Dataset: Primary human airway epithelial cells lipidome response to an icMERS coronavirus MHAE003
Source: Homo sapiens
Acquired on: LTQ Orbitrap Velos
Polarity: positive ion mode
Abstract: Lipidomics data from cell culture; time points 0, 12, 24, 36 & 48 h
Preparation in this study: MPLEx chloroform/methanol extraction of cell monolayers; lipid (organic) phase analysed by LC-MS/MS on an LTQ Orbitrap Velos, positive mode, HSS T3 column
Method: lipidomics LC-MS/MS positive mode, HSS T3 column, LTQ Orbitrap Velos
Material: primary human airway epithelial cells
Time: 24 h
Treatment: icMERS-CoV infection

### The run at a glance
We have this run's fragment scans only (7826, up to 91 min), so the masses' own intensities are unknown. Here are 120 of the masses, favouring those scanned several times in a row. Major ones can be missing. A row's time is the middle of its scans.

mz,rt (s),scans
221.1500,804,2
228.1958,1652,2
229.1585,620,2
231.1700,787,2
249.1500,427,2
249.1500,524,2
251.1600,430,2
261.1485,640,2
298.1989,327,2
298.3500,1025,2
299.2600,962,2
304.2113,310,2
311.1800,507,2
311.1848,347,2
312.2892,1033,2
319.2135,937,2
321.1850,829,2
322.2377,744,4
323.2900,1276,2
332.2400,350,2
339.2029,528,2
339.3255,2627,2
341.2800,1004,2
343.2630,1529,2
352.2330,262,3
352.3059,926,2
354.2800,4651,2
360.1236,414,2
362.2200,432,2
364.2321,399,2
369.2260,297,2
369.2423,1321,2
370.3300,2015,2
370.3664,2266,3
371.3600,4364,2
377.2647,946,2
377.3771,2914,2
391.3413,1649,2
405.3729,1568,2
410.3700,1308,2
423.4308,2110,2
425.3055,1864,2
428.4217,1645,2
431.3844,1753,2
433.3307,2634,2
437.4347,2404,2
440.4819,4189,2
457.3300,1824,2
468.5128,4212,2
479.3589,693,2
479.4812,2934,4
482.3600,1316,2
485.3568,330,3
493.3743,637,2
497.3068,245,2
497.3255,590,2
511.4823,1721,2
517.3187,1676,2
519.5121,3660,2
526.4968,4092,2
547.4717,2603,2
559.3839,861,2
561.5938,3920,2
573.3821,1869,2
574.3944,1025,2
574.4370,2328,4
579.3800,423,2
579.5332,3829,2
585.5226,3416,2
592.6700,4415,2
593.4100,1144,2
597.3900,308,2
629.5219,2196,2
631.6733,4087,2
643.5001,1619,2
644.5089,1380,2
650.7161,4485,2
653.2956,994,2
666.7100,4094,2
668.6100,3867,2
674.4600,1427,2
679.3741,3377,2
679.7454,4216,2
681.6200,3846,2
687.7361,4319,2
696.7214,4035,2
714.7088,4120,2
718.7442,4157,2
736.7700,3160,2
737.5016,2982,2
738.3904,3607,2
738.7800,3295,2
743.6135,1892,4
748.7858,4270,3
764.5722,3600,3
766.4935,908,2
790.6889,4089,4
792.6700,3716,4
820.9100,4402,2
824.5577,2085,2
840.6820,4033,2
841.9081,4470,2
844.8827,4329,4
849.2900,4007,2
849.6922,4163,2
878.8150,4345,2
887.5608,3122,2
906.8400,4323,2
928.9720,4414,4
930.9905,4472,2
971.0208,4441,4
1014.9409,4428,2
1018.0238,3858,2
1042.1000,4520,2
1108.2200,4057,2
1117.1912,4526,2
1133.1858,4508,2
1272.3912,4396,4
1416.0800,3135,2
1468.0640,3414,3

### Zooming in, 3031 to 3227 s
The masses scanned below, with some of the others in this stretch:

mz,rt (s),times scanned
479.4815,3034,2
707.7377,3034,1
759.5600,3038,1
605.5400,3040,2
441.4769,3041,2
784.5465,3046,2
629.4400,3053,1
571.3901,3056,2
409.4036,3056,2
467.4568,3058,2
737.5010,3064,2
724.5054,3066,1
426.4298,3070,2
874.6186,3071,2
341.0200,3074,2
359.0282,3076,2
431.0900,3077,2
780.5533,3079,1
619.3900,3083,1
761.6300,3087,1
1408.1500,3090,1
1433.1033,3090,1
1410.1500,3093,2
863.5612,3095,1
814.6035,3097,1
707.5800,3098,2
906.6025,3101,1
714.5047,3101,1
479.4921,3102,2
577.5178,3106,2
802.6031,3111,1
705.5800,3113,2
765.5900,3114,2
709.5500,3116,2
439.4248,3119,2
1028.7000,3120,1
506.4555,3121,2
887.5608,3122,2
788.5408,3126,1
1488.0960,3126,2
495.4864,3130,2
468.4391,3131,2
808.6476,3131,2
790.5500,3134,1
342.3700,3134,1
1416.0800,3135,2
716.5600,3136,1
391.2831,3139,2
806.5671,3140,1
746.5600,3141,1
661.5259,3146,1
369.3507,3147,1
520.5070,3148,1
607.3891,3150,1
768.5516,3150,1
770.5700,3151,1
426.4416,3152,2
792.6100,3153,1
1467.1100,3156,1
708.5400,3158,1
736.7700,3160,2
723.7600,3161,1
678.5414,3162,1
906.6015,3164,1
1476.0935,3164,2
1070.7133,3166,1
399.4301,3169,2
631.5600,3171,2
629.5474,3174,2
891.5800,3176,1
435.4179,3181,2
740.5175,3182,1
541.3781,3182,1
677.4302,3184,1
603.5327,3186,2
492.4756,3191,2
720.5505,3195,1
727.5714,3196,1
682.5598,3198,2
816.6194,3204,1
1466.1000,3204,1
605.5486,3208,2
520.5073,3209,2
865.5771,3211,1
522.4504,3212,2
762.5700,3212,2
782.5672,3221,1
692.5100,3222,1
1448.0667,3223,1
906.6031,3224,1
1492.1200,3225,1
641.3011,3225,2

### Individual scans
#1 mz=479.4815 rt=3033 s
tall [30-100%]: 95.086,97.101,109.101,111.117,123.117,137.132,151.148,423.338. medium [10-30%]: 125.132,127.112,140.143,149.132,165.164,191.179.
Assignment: By mass alone: 165.164 C12H21+, 151.148 C11H19+, 149.132 C11H17+, 140.143 C9H18N+, 137.132 C10H17+, 125.132 C9H17+, 123.117 C9H15+, 111.117 C8H15+, 109.101 C8H13+, 97.101 C7H13+, 95.086 C7H11+.

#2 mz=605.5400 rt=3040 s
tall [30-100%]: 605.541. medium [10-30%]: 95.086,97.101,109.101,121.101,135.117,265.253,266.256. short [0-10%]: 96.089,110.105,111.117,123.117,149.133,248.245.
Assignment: By mass alone: 149.133 C11H17+, 135.117 C10H15+, 123.117 C9H15+, 121.101 C9H13+, 111.117 C8H15+, 109.101 C8H13+, 97.101 C7H13+, 95.086 C7H11+.

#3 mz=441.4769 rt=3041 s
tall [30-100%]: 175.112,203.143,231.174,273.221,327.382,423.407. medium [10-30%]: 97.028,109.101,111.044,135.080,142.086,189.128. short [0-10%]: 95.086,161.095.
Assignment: By mass alone: 109.101 C8H13+, 95.086 C7H11+.

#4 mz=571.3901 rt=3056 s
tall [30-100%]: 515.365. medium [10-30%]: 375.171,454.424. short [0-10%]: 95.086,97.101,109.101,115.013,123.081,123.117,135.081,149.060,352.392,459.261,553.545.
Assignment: By mass alone: 123.117 C9H15+, 123.081 C8H11O+, 109.101 C8H13+, 95.086 C7H11+.

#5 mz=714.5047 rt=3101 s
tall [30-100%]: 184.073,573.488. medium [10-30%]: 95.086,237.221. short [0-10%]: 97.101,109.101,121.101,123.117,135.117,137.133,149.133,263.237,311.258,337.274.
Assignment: Ion formula C39H73NO8P+; adduct and structure open. Likely class: Glycerophospholipids.
Peaks:
- 573.488: C37H65O4+ (loss of C2H8NO4P)
- 311.258: C19H35O3+
- 263.237: C18H31O+
- 237.221: C16H29O+
- 184.073: C5H15NO4P+
- 137.133: C10H17+
- 135.117: C10H15+
- 123.117: C9H15+
- 121.101: C9H13+
- 109.101: C8H13+
- 95.086: C7H11+

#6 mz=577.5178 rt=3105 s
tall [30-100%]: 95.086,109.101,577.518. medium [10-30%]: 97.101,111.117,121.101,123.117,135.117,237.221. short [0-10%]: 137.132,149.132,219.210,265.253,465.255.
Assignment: Likely formula C37H70O5 ([M+H-H2O]+, ion C37H69O4+). Likely class: Glycerolipids.
Peaks:
- 577.518: C37H69O4+ (precursor)
- 265.253: C18H33O+
- 237.221: C16H29O+
- 219.210: C16H27+
- 149.132: C11H17+
- 137.132: C10H17+
- 135.117: C10H15+
- 123.117: C9H15+
- 121.101: C9H13+
- 111.117: C8H15+
- 109.101: C8H13+
- 97.101: C7H13+
- 95.086: C7H11+

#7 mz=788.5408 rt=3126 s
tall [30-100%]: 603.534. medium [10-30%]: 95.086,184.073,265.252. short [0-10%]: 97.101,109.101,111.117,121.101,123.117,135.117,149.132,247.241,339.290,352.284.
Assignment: [M+H]+ of PS 36:2, C42H78NO10P (rule-based lipid annotation).
Peaks:
- 603.534: C39H71O4+ (loss of C3H8NO6P)
- 352.284: C21H38NO3+
- 339.290: C21H39O3+
- 265.252: C18H33O+
- 135.117: C10H15+
- 121.101: C9H13+
- 109.101: C8H13+
- 97.101: C7H13+
- 95.086: C7H11+

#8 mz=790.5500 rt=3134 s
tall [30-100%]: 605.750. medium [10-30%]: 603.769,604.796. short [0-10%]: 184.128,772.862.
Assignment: Best ion formula, uncertain: C42H79NO10P+. The selected precursor is its M+2 isotope peak.

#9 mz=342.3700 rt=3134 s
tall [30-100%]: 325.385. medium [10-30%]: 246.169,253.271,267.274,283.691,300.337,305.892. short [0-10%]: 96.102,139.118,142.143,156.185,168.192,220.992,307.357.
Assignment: Best ion formula, uncertain: C22H48NO+. A better scan would help confirm this. Much of the strong signal is not assigned to this ion.

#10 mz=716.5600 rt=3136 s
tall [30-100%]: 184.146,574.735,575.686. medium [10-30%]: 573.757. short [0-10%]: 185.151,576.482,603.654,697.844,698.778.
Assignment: Best ion formula, uncertain: C40H79NO7P+. A better scan would help confirm this. Much of the strong signal is not assigned to this ion.

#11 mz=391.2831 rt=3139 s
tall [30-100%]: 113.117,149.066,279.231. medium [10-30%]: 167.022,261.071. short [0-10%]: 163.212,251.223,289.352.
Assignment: Best ion formula, uncertain: C24H39O4+. A better scan would help confirm this. Much of the strong signal is not assigned to this ion.

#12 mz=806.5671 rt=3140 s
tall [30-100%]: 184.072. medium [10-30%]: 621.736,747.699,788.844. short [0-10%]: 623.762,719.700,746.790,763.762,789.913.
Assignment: Lipid: PC 38:6 (C46H80NO8P, [M+H]+). Only the total of carbons and double bonds is known.
Peaks:
- 184.072: C5H15NO4P+

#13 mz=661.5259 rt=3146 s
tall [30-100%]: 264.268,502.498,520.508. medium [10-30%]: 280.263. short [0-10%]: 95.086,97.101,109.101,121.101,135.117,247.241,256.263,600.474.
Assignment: Probably PE-Cer 34:1;O2, C36H73N2O6P, as [M+H]+.
Peaks:
- 520.508: C34H66NO2+ (loss of C2H8NO4P)
- 502.498: C34H64NO+
- 280.263: C18H34NO+
- 264.268: C18H34N+

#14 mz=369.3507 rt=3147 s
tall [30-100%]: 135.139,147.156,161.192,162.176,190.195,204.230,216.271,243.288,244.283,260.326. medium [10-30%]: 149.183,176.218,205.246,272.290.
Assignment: Ion formula C27H45+; adduct and structure open. A better scan would help confirm this. Much of the strong signal is not assigned to this ion.

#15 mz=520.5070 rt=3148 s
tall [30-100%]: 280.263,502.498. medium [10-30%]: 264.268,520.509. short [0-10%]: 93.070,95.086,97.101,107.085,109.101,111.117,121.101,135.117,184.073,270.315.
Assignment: Ion formula C34H66NO2+; adduct and structure open. Likely class: Sphingolipids.
Peaks:
- 520.509: C34H66NO2+ (precursor)
- 502.498: C34H64NO+ (loss of H2O)
- 280.263: C18H34NO+
- 264.268: C18H34N+
- 135.117: C10H15+
- 121.101: C9H13+
- 109.101: C8H13+
- 97.101: C7H13+
- 95.086: C7H11+

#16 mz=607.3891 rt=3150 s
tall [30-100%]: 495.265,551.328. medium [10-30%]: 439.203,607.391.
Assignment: Likely formula C38H55O4P ([M+H]+, ion C38H56O4P+).
Peaks:
- 607.391: C38H56O4P+ (precursor)
- 551.328: C34H48O4P+ (loss of C4H8)
- 495.265: C30H40O4P+ (loss of C8H16)
- 439.203: C26H32O4P+ (loss of C12H24)
Possible structures for C38H55O4P [M+H]+ (probability):
- 0.16 CC(C)(C)c1ccc(OP(=O)(Oc2ccc(C(C)(C)C)cc2C(C)(C)C)Oc2ccc(C(C)(C)C)cc2C(C)(C)C)cc1 (in silico)
- 0.04 (2-tert-butylphenyl) bis(2,4-ditert-butylphenyl) phosphate, CC(C)(C)c1ccc(OP(=O)(Oc2ccccc2C(C)(C)C)Oc2ccc(C(C)(C)C)cc2C(C)(C)C)c(C(C)(C)C)c1
- 0.80 not listed

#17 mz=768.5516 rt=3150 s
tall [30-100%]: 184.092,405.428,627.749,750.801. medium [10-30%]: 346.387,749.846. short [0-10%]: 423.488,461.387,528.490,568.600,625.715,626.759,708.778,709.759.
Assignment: Best ion formula, uncertain: C43H79NO8P+. Much of the strong signal is not assigned to this ion.

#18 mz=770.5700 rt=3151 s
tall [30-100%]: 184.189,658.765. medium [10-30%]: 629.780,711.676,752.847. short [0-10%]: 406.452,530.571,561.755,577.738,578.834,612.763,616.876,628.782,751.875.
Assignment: Best ion formula, uncertain: C43H81NO8P+. A better scan would help confirm this. Much of the strong signal is not assigned to this ion.

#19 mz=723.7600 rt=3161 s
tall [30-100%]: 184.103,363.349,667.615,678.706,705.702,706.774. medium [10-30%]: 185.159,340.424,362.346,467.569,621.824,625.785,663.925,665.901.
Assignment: Precursor loses C2H7N to 678.706, H3PO4 to 625.785.

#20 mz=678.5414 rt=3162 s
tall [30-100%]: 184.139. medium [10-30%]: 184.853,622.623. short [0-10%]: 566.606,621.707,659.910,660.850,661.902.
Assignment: Likely inorganic or metal-containing ion.

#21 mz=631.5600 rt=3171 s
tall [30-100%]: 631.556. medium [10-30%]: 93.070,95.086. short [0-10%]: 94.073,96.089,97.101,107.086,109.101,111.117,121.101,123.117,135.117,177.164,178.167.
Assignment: By mass alone: 135.117 C10H15+, 123.117 C9H15+, 121.101 C9H13+, 111.117 C8H15+, 109.101 C8H13+, 107.086 C8H11+, 97.101 C7H13+, 95.086 C7H11+, 93.070 C7H9+.

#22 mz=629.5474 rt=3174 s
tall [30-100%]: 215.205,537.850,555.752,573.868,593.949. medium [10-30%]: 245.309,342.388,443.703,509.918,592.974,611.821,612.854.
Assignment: Likely inorganic or metal-containing ion.

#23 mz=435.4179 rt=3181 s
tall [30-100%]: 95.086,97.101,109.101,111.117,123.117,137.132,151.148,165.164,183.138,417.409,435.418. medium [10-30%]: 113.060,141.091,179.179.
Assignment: Ion formula C29H55O2+; adduct and structure open.
Peaks:
- 435.418: C29H55O2+ (precursor)
- 417.409: C29H53O+ (loss of H2O)
- 183.138: C11H19O2+
- 179.179: C13H23+
- 165.164: C12H21+
- 151.148: C11H19+
- 141.091: C8H13O2+
- 137.132: C10H17+
- 123.117: C9H15+
- 113.060: C6H9O2+
- 111.117: C8H15+
- 109.101: C8H13+
- 97.101: C7H13+
- 95.086: C7H11+

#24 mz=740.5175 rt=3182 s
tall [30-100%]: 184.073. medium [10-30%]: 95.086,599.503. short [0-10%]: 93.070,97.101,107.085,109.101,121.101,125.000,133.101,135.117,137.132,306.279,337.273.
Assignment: Ion formula C41H75NO8P+; adduct and structure open. Likely class: Glycerophospholipids.
Peaks:
- 599.503: C39H67O4+ (loss of C2H8NO4P)
- 184.073: C5H15NO4P+
- 135.117: C10H15+
- 121.101: C9H13+
- 109.101: C8H13+
- 95.086: C7H11+
- 93.070: C7H9+

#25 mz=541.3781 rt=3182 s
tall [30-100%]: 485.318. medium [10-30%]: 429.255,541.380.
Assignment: Best ion formula, uncertain: C34H54O3P+.
Peaks:
- 541.380: C34H54O3P+ (precursor)
- 485.318: C30H46O3P+ (loss of C4H8)
- 429.255: C26H38O3P+ (loss of C8H16)

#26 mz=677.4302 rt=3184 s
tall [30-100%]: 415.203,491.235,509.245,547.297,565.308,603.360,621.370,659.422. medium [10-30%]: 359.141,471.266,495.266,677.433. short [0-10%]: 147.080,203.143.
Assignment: Best ion formula, uncertain: C42H62O5P+.
Peaks:
- 677.433: C42H62O5P+ (precursor)
- 659.422: C42H60O4P+ (loss of H2O)
- 621.370: C38H54O5P+ (loss of C4H8)
- 603.360: C38H52O4P+ (loss of C4H10O)
- 565.308: C34H46O5P+ (loss of C8H16)
- 547.297: C34H44O4P+ (loss of C8H18O)
- 509.245: C30H38O5P+ (loss of C12H24)
- 495.266: C30H40O4P+ (loss of C12H22O)
- 491.235: C30H36O4P+ (loss of C12H26O)
- 471.266: C28H40O4P+
- 415.203: C24H32O4P+
- 203.143: C14H19O+
- 147.080: C10H11O+

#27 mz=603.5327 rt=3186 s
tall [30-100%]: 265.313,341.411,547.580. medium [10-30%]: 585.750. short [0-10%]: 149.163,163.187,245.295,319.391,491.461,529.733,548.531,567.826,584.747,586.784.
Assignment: Ion formula C39H71O4+; adduct and structure open. A better scan would help confirm this.

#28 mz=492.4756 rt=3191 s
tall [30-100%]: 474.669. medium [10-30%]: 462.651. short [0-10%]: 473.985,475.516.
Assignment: Best ion formula, uncertain: C32H62NO2+. This ion alone may not settle the call. Much of the strong signal is not assigned to this ion.

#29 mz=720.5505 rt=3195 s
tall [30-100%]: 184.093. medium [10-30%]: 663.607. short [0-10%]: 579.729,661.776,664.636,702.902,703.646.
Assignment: Best ion formula, uncertain: C39H79NO8P+. A better scan would help confirm this.

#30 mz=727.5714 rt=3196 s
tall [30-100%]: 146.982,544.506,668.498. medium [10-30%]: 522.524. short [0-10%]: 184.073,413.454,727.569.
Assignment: Likely formula C39H81N2O6P ([M+Na]+, ion C39H81N2NaO6P+). Likely class: Sphingolipids.
Peaks:
- 727.569: C39H81N2NaO6P+ (precursor)
- 668.498: C36H72NNaO6P+ (loss of C3H9N)
- 522.524: C34H68NO2+
- 146.982: C2H5NaO4P+

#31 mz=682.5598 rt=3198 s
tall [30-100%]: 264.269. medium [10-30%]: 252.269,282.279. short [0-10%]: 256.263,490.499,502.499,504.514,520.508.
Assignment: Tentatively the lipid HexCer 34:1;O2 (C40H77NO8, [M+H-H2O]+).
Peaks:
- 504.514: C34H66NO+ (loss of C6H10O6)
- 282.279: C18H36NO+
- 264.269: C18H34N+
- 252.269: C17H34N+

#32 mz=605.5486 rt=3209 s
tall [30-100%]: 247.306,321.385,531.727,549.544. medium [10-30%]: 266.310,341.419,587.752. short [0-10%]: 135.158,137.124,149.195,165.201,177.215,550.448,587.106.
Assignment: Ion formula C39H73O4+; adduct and structure open. A better scan would help confirm this.

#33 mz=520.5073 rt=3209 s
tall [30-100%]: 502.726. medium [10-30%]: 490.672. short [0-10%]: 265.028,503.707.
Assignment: Best ion formula, uncertain: C34H66NO2+. Much of the strong signal is not assigned to this ion.

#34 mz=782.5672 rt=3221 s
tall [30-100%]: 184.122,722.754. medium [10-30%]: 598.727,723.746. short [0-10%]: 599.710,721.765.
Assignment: Best ion formula, uncertain: C44H81NO8P+. A better scan would help confirm this. Much of the strong signal is not assigned to this ion.

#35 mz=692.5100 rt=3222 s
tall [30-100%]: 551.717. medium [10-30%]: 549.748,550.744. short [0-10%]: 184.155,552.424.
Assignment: Likely inorganic or metal-containing ion.

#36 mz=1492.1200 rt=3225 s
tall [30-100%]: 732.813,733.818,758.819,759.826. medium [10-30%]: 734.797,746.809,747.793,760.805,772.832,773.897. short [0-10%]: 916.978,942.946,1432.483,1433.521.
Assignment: Best ion formula, uncertain: C82H161N2O16P2+. This ion alone may not settle the call. Much of the strong signal is not assigned to this ion.

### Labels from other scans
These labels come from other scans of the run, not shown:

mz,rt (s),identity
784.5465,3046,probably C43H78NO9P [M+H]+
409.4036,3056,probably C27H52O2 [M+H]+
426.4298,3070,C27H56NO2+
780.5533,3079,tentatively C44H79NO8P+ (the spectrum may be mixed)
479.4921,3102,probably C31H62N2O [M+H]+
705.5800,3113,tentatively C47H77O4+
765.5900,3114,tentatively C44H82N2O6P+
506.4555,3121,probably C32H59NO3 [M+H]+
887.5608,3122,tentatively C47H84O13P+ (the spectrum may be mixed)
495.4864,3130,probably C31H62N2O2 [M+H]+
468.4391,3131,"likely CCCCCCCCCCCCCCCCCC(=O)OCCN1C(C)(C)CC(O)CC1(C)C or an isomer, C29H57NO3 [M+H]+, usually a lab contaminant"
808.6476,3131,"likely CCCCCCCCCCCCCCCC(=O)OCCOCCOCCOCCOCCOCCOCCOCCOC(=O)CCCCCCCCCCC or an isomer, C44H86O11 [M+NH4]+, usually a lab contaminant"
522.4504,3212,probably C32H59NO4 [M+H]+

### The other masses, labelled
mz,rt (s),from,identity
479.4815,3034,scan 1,unknown
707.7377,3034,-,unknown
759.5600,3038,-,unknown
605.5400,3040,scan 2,unknown
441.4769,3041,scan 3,unknown
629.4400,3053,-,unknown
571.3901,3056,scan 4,unknown
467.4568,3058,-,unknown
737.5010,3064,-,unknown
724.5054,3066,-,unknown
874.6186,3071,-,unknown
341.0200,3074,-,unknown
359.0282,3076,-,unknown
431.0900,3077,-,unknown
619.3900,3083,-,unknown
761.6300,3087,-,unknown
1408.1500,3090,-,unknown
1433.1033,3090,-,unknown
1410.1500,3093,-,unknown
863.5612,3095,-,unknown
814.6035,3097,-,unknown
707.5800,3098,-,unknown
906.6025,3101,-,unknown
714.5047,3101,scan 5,C39H73NO8P+
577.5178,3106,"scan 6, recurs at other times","probably C37H70O5 [M+H-H2O]+ (perhaps background, or a peak's tail)"
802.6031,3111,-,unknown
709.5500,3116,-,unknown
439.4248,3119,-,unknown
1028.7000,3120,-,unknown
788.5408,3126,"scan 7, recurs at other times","PS 36:2, C42H78NO10P [M+H]+ (perhaps background, or a peak's tail)"
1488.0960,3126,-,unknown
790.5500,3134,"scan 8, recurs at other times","perhaps an isotope peak of C42H79NO10P+ (perhaps background, or a peak's tail)"
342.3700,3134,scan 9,tentatively C22H48NO+ (the spectrum may be mixed)
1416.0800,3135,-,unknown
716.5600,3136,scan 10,tentatively C40H79NO7P+ (the spectrum may be mixed)
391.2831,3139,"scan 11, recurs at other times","tentatively C24H39O4+ (the spectrum may be mixed) (perhaps background, or a peak's tail)"
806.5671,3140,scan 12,"PC 38:6, C46H80NO8P [M+H]+"
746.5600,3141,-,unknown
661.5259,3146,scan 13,"likely PE-Cer 34:1;O2, C36H73N2O6P [M+H]+"
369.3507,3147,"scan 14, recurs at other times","probably C27H45+ (the spectrum may be mixed) (perhaps background, or a peak's tail)"
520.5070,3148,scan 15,C34H66NO2+
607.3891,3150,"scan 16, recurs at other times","probably C38H55O4P [M+H]+ (perhaps background, or a peak's tail)"
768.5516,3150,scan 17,tentatively C43H79NO8P+ (the spectrum may be mixed)
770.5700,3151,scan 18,tentatively C43H81NO8P+ (the spectrum may be mixed)
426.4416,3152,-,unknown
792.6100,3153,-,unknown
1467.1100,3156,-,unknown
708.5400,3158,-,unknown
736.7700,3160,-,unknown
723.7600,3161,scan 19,unknown
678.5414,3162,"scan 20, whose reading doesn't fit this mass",unknown
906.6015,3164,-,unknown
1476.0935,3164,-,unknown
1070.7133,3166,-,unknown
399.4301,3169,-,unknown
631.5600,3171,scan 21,unknown
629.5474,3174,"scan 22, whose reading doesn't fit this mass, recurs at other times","unknown (perhaps background, or a peak's tail)"
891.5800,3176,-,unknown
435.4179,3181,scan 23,C29H55O2+
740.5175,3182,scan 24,C41H75NO8P+
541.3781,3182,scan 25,tentatively C34H54O3P+
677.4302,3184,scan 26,tentatively C42H62O5P+
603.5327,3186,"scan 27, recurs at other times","probably C39H71O4+ (perhaps background, or a peak's tail)"
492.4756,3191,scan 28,tentatively C32H62NO2+ (the spectrum may be mixed)
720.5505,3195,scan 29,tentatively C39H79NO8P+
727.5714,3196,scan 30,probably C39H81N2O6P [M+Na]+
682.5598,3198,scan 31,"tentatively HexCer 34:1;O2, C40H77NO8 [M+H-H2O]+"
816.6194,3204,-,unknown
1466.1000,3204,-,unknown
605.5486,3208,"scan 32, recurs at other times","probably C39H73O4+ (perhaps background, or a peak's tail)"
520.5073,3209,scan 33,tentatively C34H66NO2+ (the spectrum may be mixed)
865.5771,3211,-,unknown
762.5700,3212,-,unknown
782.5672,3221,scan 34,tentatively C44H81NO8P+ (the spectrum may be mixed)
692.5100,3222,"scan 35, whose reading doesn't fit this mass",unknown
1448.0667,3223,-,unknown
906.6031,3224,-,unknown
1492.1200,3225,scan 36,tentatively C82H161N2O16P2+ (the spectrum may be mixed)
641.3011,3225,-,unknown